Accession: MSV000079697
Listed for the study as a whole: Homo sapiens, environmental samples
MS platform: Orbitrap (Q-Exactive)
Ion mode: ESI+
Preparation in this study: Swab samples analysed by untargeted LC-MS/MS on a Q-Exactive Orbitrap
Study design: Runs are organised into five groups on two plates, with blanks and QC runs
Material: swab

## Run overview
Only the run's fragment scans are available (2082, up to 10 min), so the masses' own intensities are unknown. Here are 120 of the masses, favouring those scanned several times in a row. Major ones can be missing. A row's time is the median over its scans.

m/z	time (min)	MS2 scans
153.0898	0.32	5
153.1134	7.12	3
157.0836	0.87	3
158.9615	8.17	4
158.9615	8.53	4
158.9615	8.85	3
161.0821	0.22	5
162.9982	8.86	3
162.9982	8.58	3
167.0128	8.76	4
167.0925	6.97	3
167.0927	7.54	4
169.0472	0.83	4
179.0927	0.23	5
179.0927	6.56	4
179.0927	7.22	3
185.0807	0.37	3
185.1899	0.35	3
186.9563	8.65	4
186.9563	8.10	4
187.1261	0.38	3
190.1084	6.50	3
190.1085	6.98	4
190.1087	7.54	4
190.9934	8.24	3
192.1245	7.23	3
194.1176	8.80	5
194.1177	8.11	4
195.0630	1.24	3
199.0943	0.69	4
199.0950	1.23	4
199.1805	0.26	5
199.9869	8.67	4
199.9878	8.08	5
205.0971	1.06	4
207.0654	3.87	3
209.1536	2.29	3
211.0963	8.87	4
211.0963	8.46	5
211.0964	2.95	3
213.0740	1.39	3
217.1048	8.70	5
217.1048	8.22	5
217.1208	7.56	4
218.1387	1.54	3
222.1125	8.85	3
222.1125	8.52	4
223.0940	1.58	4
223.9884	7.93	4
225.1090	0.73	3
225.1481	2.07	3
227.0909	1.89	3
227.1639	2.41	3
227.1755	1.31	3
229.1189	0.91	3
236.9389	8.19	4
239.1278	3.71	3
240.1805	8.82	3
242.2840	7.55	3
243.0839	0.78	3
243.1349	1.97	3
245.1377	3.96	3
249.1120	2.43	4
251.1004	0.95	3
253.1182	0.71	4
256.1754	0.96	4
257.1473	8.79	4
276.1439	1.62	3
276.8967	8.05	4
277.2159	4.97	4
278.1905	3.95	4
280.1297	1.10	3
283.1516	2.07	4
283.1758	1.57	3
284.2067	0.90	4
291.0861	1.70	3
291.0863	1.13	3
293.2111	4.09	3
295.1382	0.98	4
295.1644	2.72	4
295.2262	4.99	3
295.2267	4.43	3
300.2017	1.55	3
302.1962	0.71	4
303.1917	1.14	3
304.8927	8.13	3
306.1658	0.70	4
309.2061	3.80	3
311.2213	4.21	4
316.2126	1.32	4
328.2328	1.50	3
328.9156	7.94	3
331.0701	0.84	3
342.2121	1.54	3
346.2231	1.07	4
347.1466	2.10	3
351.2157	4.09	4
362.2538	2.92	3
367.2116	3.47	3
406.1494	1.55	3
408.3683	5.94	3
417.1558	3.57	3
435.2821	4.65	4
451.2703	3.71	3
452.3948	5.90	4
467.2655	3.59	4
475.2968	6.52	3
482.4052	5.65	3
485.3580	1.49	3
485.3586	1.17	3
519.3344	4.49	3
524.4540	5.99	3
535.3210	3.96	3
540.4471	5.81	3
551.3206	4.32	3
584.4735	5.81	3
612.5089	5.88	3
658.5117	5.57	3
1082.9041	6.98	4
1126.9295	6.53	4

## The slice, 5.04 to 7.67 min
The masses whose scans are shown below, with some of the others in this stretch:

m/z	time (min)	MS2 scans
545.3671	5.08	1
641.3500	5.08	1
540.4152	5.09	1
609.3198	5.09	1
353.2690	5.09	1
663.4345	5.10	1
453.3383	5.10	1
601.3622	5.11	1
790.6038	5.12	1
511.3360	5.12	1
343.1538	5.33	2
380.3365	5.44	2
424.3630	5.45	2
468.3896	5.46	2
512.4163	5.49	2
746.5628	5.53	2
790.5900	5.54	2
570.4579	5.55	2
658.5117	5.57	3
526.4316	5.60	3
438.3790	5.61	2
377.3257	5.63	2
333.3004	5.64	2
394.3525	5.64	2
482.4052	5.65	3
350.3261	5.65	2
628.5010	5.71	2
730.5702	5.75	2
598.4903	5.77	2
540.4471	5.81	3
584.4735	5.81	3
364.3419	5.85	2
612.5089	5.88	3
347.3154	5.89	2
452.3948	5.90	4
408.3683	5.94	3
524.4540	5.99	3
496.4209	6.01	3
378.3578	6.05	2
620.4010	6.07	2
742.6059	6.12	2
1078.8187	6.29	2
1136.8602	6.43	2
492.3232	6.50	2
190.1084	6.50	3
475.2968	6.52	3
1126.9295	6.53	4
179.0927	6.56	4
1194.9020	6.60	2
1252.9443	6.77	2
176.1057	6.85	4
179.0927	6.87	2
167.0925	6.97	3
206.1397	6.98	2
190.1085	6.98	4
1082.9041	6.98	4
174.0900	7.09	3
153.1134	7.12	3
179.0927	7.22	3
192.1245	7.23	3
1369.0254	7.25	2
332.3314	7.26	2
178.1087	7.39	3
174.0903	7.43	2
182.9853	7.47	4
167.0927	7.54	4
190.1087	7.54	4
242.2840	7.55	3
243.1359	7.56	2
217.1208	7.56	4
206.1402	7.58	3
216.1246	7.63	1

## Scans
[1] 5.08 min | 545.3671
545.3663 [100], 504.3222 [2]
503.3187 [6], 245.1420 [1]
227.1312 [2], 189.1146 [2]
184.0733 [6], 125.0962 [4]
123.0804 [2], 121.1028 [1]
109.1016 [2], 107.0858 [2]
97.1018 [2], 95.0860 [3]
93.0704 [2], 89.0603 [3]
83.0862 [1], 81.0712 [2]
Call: Low-mass fragments fit 125.0962 C8H13O+, 123.0804 C8H11O+, 109.1016 C8H13+, 107.0858 C8H11+, 97.1018 C7H13+, 95.0860 C7H11+, 93.0704 C7H9+, 89.0603 C4H9O2+, 83.0862 C6H11+. Commonly read as 89.0603 (polyethylene glycol unit), though other structures fit.

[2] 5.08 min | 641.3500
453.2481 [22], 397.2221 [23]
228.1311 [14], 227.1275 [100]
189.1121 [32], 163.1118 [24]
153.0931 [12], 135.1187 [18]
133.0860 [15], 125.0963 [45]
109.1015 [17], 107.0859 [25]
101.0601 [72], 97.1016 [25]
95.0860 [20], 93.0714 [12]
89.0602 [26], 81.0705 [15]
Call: Low-mass fragments fit 163.1118 C11H15O+, 133.0860 C6H13O3+, 125.0963 C8H13O+, 109.1015 C8H13+, 107.0859 C8H11+, 101.0601 C5H9O2+, 97.1016 C7H13+, 95.0860 C7H11+, 89.0602 C4H9O2+, 81.0705 C6H9+. Commonly read as 89.0602 (polyethylene glycol unit), though other structures fit.

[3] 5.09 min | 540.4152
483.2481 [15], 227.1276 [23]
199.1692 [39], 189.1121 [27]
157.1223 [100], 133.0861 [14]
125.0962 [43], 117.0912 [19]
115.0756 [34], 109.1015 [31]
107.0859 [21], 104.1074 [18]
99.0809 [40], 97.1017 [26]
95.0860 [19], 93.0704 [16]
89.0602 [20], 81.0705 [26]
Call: Low-mass fragments fit 157.1223 C9H17O2+, 133.0861 C6H13O3+, 125.0962 C8H13O+, 117.0912 C6H13O2+, 115.0756 C6H11O2+, 109.1015 C8H13+, 107.0859 C8H11+, 104.1074 C5H14NO+, 99.0809 C6H11O+, 97.1017 C7H13+, 95.0860 C7H11+, 93.0704 C7H9+, 89.0602 C4H9O2+, 81.0705 C6H9+. Commonly read as 104.1074 (choline), 89.0602 (polyethylene glycol unit), though other structures fit.

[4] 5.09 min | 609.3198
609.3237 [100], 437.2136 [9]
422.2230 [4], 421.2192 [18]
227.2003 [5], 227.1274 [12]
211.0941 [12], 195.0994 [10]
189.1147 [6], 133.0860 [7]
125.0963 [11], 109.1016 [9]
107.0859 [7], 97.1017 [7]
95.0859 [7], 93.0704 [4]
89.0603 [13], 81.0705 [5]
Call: Low-mass fragments fit 133.0860 C6H13O3+, 125.0963 C8H13O+, 109.1016 C8H13+, 107.0859 C8H11+, 97.1017 C7H13+, 95.0859 C7H11+, 93.0704 C7H9+, 89.0603 C4H9O2+, 81.0705 C6H9+. Commonly read as 133.0860 (polyethylene glycol unit), 89.0603 (polyethylene glycol unit), though other structures fit.

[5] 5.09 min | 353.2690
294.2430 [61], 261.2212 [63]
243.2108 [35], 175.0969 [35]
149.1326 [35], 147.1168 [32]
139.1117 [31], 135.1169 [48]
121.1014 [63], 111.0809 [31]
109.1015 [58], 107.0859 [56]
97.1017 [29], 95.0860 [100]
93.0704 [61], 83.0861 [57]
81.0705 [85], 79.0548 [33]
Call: Tentatively the lipid MG 18:3 (C21H36O4, [M+H]+). Estimated probability 0.54.
Assigned peaks: 79.0548 C6H7+; 81.0705 C6H9+; 83.0861 C6H11+; 93.0704 C7H9+; 95.0860 C7H11+; 97.1017 C7H13+; 107.0859 C8H11+; 109.1015 C8H13+; 111.0809 C7H11O+; 121.1014 C9H13+; 135.1169 C10H15+; 139.1117 C9H15O+; 147.1168 C11H15+; 149.1326 C11H17+; 175.0969 C8H15O4+; 243.2108 C18H27+; 261.2212 C18H29O+ loss of C3H8O3

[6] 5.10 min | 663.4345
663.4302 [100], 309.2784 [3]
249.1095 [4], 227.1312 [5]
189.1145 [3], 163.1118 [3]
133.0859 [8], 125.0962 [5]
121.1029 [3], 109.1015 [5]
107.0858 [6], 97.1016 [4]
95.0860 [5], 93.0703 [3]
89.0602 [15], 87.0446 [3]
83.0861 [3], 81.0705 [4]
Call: Low-mass fragments fit 163.1118 C11H15O+, 133.0859 C6H13O3+, 125.0962 C8H13O+, 109.1015 C8H13+, 107.0858 C8H11+, 97.1016 C7H13+, 95.0860 C7H11+, 93.0703 C7H9+, 89.0602 C4H9O2+, 87.0446 C4H7O2+, 83.0861 C6H11+, 81.0705 C6H9+. Commonly read as 133.0859 (polyethylene glycol unit), 89.0602 (polyethylene glycol unit), though other structures fit.

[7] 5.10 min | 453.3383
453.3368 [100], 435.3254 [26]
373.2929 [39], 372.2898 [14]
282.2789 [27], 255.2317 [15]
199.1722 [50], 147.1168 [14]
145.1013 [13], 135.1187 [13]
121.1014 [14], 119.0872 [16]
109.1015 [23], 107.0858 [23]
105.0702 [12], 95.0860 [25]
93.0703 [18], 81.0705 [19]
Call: Ion formula C30H45O3+; adduct and structure open. Estimated probability 0.98.
Assigned peaks: 81.0705 C6H9+; 93.0703 C7H9+; 95.0860 C7H11+; 105.0702 C8H9+; 107.0858 C8H11+; 109.1015 C8H13+; 121.1014 C9H13+; 145.1013 C11H13+; 147.1168 C11H15+; 255.2317 C16H31O2+; 435.3254 C30H43O2+ loss of H2O; 453.3368 precursor

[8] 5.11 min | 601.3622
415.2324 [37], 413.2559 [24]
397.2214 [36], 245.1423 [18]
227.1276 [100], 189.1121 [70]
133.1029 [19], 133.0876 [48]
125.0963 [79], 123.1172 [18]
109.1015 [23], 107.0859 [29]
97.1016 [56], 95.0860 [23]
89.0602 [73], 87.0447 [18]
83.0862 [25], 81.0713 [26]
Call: Low-mass fragments fit 125.0963 C8H13O+, 123.1172 C9H15+, 109.1015 C8H13+, 107.0859 C8H11+, 97.1016 C7H13+, 95.0860 C7H11+, 89.0602 C4H9O2+, 87.0447 C4H7O2+, 83.0862 C6H11+. Commonly read as 89.0602 (polyethylene glycol unit), though other structures fit.

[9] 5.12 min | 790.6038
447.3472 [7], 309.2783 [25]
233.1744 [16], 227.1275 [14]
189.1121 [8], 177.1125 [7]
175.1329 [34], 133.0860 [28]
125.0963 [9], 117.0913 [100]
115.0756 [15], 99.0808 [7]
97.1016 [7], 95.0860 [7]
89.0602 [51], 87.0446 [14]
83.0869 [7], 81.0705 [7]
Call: Low-mass fragments fit 133.0860 C6H13O3+, 125.0963 C8H13O+, 117.0913 C6H13O2+, 115.0756 C6H11O2+, 99.0808 C6H11O+, 97.1016 C7H13+, 95.0860 C7H11+, 89.0602 C4H9O2+, 87.0446 C4H7O2+, 81.0705 C6H9+. Commonly read as 133.0860 (polyethylene glycol unit), 89.0602 (polyethylene glycol unit), though other structures fit.

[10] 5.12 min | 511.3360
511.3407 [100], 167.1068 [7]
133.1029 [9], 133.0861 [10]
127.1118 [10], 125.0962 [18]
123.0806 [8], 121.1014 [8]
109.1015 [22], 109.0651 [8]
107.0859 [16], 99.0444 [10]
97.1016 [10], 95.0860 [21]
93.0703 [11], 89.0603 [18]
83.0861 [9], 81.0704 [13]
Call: Low-mass fragments fit 133.0861 C6H13O3+, 127.1118 C8H15O+, 125.0962 C8H13O+, 123.0806 C8H11O+, 121.1014 C9H13+, 109.1015 C8H13+, 109.0651 C7H9O+, 107.0859 C8H11+, 99.0444 C5H7O2+, 97.1016 C7H13+, 95.0860 C7H11+, 93.0703 C7H9+, 89.0603 C4H9O2+, 83.0861 C6H11+, 81.0704 C6H9+. Commonly read as 133.0861 (polyethylene glycol unit), 89.0603 (polyethylene glycol unit), though other structures fit.

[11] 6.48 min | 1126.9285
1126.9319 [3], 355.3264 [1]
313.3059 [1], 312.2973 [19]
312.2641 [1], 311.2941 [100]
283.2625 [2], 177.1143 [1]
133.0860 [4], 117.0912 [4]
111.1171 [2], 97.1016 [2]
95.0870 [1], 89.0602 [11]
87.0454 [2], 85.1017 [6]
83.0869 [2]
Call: Low-mass fragments fit 89.0602 C4H9O2+, 85.1017 C6H13+.

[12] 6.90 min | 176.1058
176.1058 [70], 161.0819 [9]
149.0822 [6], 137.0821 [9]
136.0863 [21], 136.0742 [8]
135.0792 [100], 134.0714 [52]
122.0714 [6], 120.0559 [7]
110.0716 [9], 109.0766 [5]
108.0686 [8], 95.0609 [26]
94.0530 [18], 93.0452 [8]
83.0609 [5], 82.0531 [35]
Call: Low-mass fragments fit 149.0822 C7H9N4+, 137.0821 C6H9N4+, 134.0714 C7H8N3+, 122.0714 C6H8N3+, 120.0559 C6H6N3+, 110.0716 C5H8N3+.

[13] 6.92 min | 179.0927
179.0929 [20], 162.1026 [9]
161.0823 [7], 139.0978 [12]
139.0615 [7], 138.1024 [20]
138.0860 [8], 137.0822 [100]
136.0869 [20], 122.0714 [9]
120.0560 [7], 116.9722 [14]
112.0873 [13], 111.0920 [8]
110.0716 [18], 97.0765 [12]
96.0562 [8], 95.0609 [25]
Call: Likely formula C8H10N4O ([M+H]+, ion C8H11N4O+). Estimated probability 0.84.
Assigned peaks: 95.0609 C5H7N2+ loss of C3H4N2O; 96.0562 C4H6N3+ loss of C4H5NO; 97.0765 C5H9N2+ loss of C3H2N2O; 110.0716 C5H8N3+ loss of C3H3NO; 111.0920 C6H11N2+ loss of C2N2O; 112.0873 C5H10N3+ loss of C3HNO; 120.0560 C6H6N3+ loss of C2H5NO; 122.0714 C6H8N3+ loss of C2H3NO; 136.0869 C7H10N3+ loss of HNCO; 137.0822 C6H9N4+ loss of C2H2O; 139.0615 C5H7N4O+ loss of C3H4; 161.0823 C8H9N4+ loss of H2O; 179.0929 precursor

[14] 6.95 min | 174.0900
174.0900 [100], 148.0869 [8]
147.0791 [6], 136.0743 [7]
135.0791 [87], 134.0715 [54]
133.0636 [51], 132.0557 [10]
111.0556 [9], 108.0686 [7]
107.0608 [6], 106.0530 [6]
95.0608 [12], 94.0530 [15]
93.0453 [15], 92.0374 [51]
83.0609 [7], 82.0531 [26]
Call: Low-mass fragments fit 134.0715 C7H8N3+, 132.0557 C7H6N3+, 107.0608 C6H7N2+, 95.0608 C5H7N2+.

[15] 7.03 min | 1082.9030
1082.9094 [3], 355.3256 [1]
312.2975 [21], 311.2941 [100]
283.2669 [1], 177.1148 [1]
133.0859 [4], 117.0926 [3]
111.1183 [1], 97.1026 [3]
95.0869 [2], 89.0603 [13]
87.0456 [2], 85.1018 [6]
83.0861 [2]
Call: Low-mass fragments fit 89.0603 C4H9O2+, 85.1018 C6H13+.

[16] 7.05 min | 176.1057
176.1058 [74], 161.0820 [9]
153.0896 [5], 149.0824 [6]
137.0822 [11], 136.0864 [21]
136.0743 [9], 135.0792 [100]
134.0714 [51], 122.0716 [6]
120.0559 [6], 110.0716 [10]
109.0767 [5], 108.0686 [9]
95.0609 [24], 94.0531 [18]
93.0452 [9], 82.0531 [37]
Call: Low-mass fragments fit 149.0824 C7H9N4+, 137.0822 C6H9N4+, 134.0714 C7H8N3+, 122.0716 C6H8N3+, 120.0559 C6H6N3+, 110.0716 C5H8N3+, 109.0767 C6H9N2+.

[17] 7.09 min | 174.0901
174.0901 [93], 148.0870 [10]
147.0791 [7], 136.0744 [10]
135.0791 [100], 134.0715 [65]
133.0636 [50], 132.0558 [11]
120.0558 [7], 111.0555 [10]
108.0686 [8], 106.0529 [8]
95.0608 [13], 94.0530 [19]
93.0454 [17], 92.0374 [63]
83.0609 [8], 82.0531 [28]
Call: Low-mass fragments fit 134.0715 C7H8N3+, 132.0558 C7H6N3+, 120.0558 C6H6N3+.

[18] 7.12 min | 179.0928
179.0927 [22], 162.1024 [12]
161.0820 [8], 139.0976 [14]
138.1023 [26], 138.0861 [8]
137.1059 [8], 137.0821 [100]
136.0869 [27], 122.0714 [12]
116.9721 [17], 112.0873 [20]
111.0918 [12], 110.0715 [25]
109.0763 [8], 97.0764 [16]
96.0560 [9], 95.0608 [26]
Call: Likely formula C8H10N4O ([M+H]+, ion C8H11N4O+). Estimated probability 0.83.
Assigned peaks: 95.0608 C5H7N2+ loss of C3H4N2O; 96.0560 C4H6N3+ loss of C4H5NO; 97.0764 C5H9N2+ loss of C3H2N2O; 109.0763 C6H9N2+ loss of C2H2N2O; 110.0715 C5H8N3+ loss of C3H3NO; 111.0918 C6H11N2+ loss of C2N2O; 112.0873 C5H10N3+ loss of C3HNO; 122.0714 C6H8N3+ loss of C2H3NO; 136.0869 C7H10N3+ loss of HNCO; 137.0821 C6H9N4+ loss of C2H2O; 161.0820 C8H9N4+ loss of H2O; 179.0927 precursor

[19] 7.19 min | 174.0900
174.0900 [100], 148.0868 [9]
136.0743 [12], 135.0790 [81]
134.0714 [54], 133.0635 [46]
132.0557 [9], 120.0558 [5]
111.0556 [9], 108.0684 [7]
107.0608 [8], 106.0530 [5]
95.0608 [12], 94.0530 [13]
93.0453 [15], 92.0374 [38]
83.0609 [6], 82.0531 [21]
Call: Low-mass fragments fit 134.0714 C7H8N3+, 132.0557 C7H6N3+, 120.0558 C6H6N3+, 107.0608 C6H7N2+.

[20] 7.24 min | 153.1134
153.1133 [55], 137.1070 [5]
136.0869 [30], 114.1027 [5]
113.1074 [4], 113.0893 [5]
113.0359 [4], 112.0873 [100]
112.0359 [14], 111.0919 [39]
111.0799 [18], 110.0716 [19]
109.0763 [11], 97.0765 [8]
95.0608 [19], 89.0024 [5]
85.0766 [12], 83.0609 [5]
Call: Ion formula C7H13N4+; adduct and structure open. A better scan would help confirm this. Estimated probability 0.98.
Assigned peaks: 83.0609 C4H7N2+ loss of C3H6N2; 85.0766 C4H9N2+ loss of C3H4N2; 95.0608 C5H7N2+ loss of C2H6N2; 97.0765 C5H9N2+ loss of C2H4N2; 109.0763 C6H9N2+ loss of CH4N2; 110.0716 C5H8N3+ loss of C2H5N; 111.0919 C6H11N2+ loss of CH2N2; 112.0873 C5H10N3+ loss of C2H3N; 113.1074 C6H13N2+ loss of CN2; 114.1027 C5H12N3+ loss of C2HN; 136.0869 C7H10N3+ loss of NH3; 153.1133 precursor

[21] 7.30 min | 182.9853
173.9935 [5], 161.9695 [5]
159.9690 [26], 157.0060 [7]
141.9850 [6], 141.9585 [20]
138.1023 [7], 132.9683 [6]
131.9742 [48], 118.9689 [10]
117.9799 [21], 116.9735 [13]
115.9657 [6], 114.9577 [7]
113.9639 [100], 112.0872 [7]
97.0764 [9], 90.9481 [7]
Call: Reads as inorganic or metal-containing ion. Estimated probability 0.80.

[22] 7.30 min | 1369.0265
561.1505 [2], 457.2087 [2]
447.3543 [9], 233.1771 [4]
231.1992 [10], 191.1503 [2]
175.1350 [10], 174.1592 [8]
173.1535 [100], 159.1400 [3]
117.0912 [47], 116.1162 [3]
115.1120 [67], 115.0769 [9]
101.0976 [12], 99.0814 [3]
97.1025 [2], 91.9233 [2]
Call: Low-mass fragments fit 117.0912 C6H13O2+, 115.1120 C7H15O+.

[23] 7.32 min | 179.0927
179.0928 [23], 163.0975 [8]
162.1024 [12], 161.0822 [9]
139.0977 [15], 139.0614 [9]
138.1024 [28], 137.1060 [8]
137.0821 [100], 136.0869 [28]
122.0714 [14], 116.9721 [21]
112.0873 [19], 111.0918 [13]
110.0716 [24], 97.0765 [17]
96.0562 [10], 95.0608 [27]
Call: Likely formula C8H10N4O ([M+H]+, ion C8H11N4O+). Estimated probability 0.83.
Assigned peaks: 95.0608 C5H7N2+ loss of C3H4N2O; 96.0562 C4H6N3+ loss of C4H5NO; 97.0765 C5H9N2+ loss of C3H2N2O; 110.0716 C5H8N3+ loss of C3H3NO; 111.0918 C6H11N2+ loss of C2N2O; 112.0873 C5H10N3+ loss of C3HNO; 122.0714 C6H8N3+ loss of C2H3NO; 136.0869 C7H10N3+ loss of HNCO; 137.0821 C6H9N4+ loss of C2H2O; 139.0614 C5H7N4O+ loss of C3H4; 161.0822 C8H9N4+ loss of H2O; 179.0928 precursor

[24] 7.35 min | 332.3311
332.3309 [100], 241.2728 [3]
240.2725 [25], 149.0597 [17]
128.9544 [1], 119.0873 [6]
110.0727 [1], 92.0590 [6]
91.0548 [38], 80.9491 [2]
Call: Ion formula C23H42N+; adduct and structure open. A better scan would help confirm this.

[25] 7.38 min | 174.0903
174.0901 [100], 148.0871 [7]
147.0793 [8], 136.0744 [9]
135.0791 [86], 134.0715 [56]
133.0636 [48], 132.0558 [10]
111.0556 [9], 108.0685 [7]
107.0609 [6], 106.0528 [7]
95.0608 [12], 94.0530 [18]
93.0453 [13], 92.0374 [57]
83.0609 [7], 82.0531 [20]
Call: Low-mass fragments fit 134.0715 C7H8N3+, 132.0558 C7H6N3+, 107.0609 C6H7N2+.

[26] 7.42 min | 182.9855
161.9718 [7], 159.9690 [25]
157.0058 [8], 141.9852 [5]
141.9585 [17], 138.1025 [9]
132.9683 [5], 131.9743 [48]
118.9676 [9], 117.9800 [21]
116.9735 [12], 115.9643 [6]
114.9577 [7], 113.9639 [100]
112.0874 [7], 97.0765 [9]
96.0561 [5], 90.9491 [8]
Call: Reads as inorganic or metal-containing ion. Estimated probability 0.80.

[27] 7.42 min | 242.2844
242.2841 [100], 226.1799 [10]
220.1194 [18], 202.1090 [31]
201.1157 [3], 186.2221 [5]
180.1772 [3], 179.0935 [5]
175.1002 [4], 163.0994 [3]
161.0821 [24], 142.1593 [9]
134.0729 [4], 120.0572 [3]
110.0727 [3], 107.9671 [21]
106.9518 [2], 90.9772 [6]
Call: Best ion formula, uncertain: C16H36N+. Some main peaks are unassigned, so the spectrum may be mixed.

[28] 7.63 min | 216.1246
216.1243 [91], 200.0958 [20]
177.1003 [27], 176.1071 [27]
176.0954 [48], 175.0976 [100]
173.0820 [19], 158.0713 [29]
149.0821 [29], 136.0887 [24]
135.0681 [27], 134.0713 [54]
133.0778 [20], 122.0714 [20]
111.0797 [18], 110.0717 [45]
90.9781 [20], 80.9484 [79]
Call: Ion formula C11H14N5+; adduct and structure open. Another ion of the same compound would help confirm this. Estimated probability 0.97.
Assigned peaks: 110.0717 C5H8N3+; 122.0714 C6H8N3+ loss of C5H6N2; 134.0713 C7H8N3+ loss of C4H6N2; 149.0821 C7H9N4+ loss of C4H5N; 158.0713 C9H8N3+ loss of C2H6N2; 173.0820 C9H9N4+ loss of C2H5N; 175.0976 C9H11N4+ loss of C2H3N; 216.1243 precursor

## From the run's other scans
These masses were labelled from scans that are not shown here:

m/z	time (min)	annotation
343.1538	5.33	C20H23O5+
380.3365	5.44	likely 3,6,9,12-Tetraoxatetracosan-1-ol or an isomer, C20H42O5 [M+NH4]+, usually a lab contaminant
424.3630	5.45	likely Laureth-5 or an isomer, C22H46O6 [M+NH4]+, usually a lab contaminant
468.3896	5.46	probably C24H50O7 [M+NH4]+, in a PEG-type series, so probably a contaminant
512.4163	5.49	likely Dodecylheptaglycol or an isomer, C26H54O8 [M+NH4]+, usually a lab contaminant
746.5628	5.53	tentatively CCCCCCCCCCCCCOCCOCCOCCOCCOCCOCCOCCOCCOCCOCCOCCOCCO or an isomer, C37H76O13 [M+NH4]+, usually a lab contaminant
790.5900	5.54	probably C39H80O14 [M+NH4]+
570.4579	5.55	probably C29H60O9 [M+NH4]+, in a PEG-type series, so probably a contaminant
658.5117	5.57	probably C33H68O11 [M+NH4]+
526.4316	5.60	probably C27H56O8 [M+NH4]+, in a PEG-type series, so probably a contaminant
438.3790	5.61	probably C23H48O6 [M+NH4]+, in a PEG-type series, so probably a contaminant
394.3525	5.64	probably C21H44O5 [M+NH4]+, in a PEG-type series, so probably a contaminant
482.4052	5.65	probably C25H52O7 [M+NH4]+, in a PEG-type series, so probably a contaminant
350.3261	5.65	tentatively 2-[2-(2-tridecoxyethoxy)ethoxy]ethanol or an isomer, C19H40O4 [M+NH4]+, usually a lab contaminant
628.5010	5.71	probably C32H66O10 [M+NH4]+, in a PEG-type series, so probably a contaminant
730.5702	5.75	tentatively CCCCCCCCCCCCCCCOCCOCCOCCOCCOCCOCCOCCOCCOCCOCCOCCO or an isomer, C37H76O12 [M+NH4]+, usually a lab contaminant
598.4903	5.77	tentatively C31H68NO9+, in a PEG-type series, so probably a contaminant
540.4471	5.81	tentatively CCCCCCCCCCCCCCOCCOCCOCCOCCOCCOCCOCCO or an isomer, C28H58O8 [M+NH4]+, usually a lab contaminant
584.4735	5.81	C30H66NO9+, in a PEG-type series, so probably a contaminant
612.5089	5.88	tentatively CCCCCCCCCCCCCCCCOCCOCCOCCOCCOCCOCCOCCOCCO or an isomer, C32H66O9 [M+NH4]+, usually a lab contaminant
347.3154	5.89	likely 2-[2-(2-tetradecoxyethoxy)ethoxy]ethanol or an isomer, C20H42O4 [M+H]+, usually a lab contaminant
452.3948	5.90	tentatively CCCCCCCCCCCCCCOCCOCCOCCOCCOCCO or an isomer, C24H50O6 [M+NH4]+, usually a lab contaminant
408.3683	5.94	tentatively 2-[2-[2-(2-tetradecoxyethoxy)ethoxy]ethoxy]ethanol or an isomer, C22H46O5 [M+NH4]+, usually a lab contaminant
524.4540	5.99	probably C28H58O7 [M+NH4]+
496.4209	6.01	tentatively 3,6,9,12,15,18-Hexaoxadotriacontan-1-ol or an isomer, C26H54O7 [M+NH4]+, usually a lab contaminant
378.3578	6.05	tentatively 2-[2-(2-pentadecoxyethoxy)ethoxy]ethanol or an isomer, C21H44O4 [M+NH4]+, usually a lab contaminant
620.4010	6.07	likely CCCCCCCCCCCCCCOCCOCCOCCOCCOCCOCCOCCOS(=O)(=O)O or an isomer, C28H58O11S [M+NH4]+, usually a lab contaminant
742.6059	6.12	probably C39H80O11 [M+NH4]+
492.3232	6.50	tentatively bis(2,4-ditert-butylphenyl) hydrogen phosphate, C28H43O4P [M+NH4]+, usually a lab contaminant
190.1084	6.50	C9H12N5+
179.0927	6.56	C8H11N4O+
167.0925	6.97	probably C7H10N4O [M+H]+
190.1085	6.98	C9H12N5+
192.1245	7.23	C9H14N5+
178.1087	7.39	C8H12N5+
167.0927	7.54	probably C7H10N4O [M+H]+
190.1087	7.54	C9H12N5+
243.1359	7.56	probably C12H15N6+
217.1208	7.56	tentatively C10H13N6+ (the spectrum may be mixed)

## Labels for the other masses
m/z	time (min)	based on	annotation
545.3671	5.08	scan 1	unlabelled
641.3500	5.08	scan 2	unlabelled
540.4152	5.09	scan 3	unlabelled
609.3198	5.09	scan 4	unlabelled
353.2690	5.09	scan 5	tentatively MG 18:3, C21H36O4 [M+H]+
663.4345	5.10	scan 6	unlabelled
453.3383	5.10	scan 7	C30H45O3+
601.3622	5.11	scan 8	unlabelled
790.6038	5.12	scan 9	unlabelled
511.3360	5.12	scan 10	unlabelled
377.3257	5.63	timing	probably [M+H]+ of the molecule that gives 394.3525 (C21H44O5), in a PEG-type series, so probably a contaminant
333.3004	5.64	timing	probably [M+H]+ of the molecule that gives 350.3261 (tentatively 2-[2-(2-tridecoxyethoxy)ethoxy]ethanol or an isomer), usually a lab contaminant
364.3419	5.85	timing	probably [M+NH4]+ of the molecule that gives 347.3154 (likely 2-[2-(2-tetradecoxyethoxy)ethoxy]ethanol or an isomer), usually a lab contaminant
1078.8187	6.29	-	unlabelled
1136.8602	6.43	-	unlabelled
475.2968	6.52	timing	probably [M+H]+ of the molecule that gives 492.3232 (C28H43O4P), usually a lab contaminant
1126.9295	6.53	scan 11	unlabelled
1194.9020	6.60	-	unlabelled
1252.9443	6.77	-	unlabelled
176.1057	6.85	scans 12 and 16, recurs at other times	unlabelled (perhaps background, or a peak's tail)
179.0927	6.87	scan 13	probably C8H10N4O [M+H]+
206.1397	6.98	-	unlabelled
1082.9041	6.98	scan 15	unlabelled
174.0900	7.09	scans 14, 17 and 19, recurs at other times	unlabelled (perhaps background, or a peak's tail)
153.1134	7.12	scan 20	probably C7H13N4+
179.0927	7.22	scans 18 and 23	probably C8H10N4O [M+H]+
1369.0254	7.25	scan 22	unlabelled
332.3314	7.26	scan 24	probably C23H42N+
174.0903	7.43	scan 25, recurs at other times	unlabelled (perhaps background, or a peak's tail)
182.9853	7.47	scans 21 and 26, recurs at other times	probably an inorganic or metal-containing ion (perhaps background, or a peak's tail)
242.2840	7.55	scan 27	tentatively C16H36N+ (the spectrum may be mixed)
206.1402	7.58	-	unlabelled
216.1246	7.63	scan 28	probably C11H14N5+

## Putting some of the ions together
- At 5.64 min, 2 masses probably come from one molecule, C21H44O5, in a PEG-type series, so probably a contaminant: 394.3525 [M+NH4]+ and 377.3257 [M+H]+.
- At 5.65 min, 2 masses probably come from one molecule, tentatively 2-[2-(2-tridecoxyethoxy)ethoxy]ethanol or an isomer (C19H40O4), usually a lab contaminant: 350.3261 [M+NH4]+ and 333.3004 [M+H]+.
- At 5.89 min, 2 masses probably come from one molecule, likely 2-[2-(2-tetradecoxyethoxy)ethoxy]ethanol or an isomer (C20H42O4), usually a lab contaminant: 347.3154 [M+H]+ and 364.3419 [M+NH4]+.
- At 6.50 min, 2 masses probably come from one molecule, tentatively bis(2,4-ditert-butylphenyl) hydrogen phosphate (C28H43O4P), usually a lab contaminant: 492.3232 [M+NH4]+ and 475.2968 [M+H]+.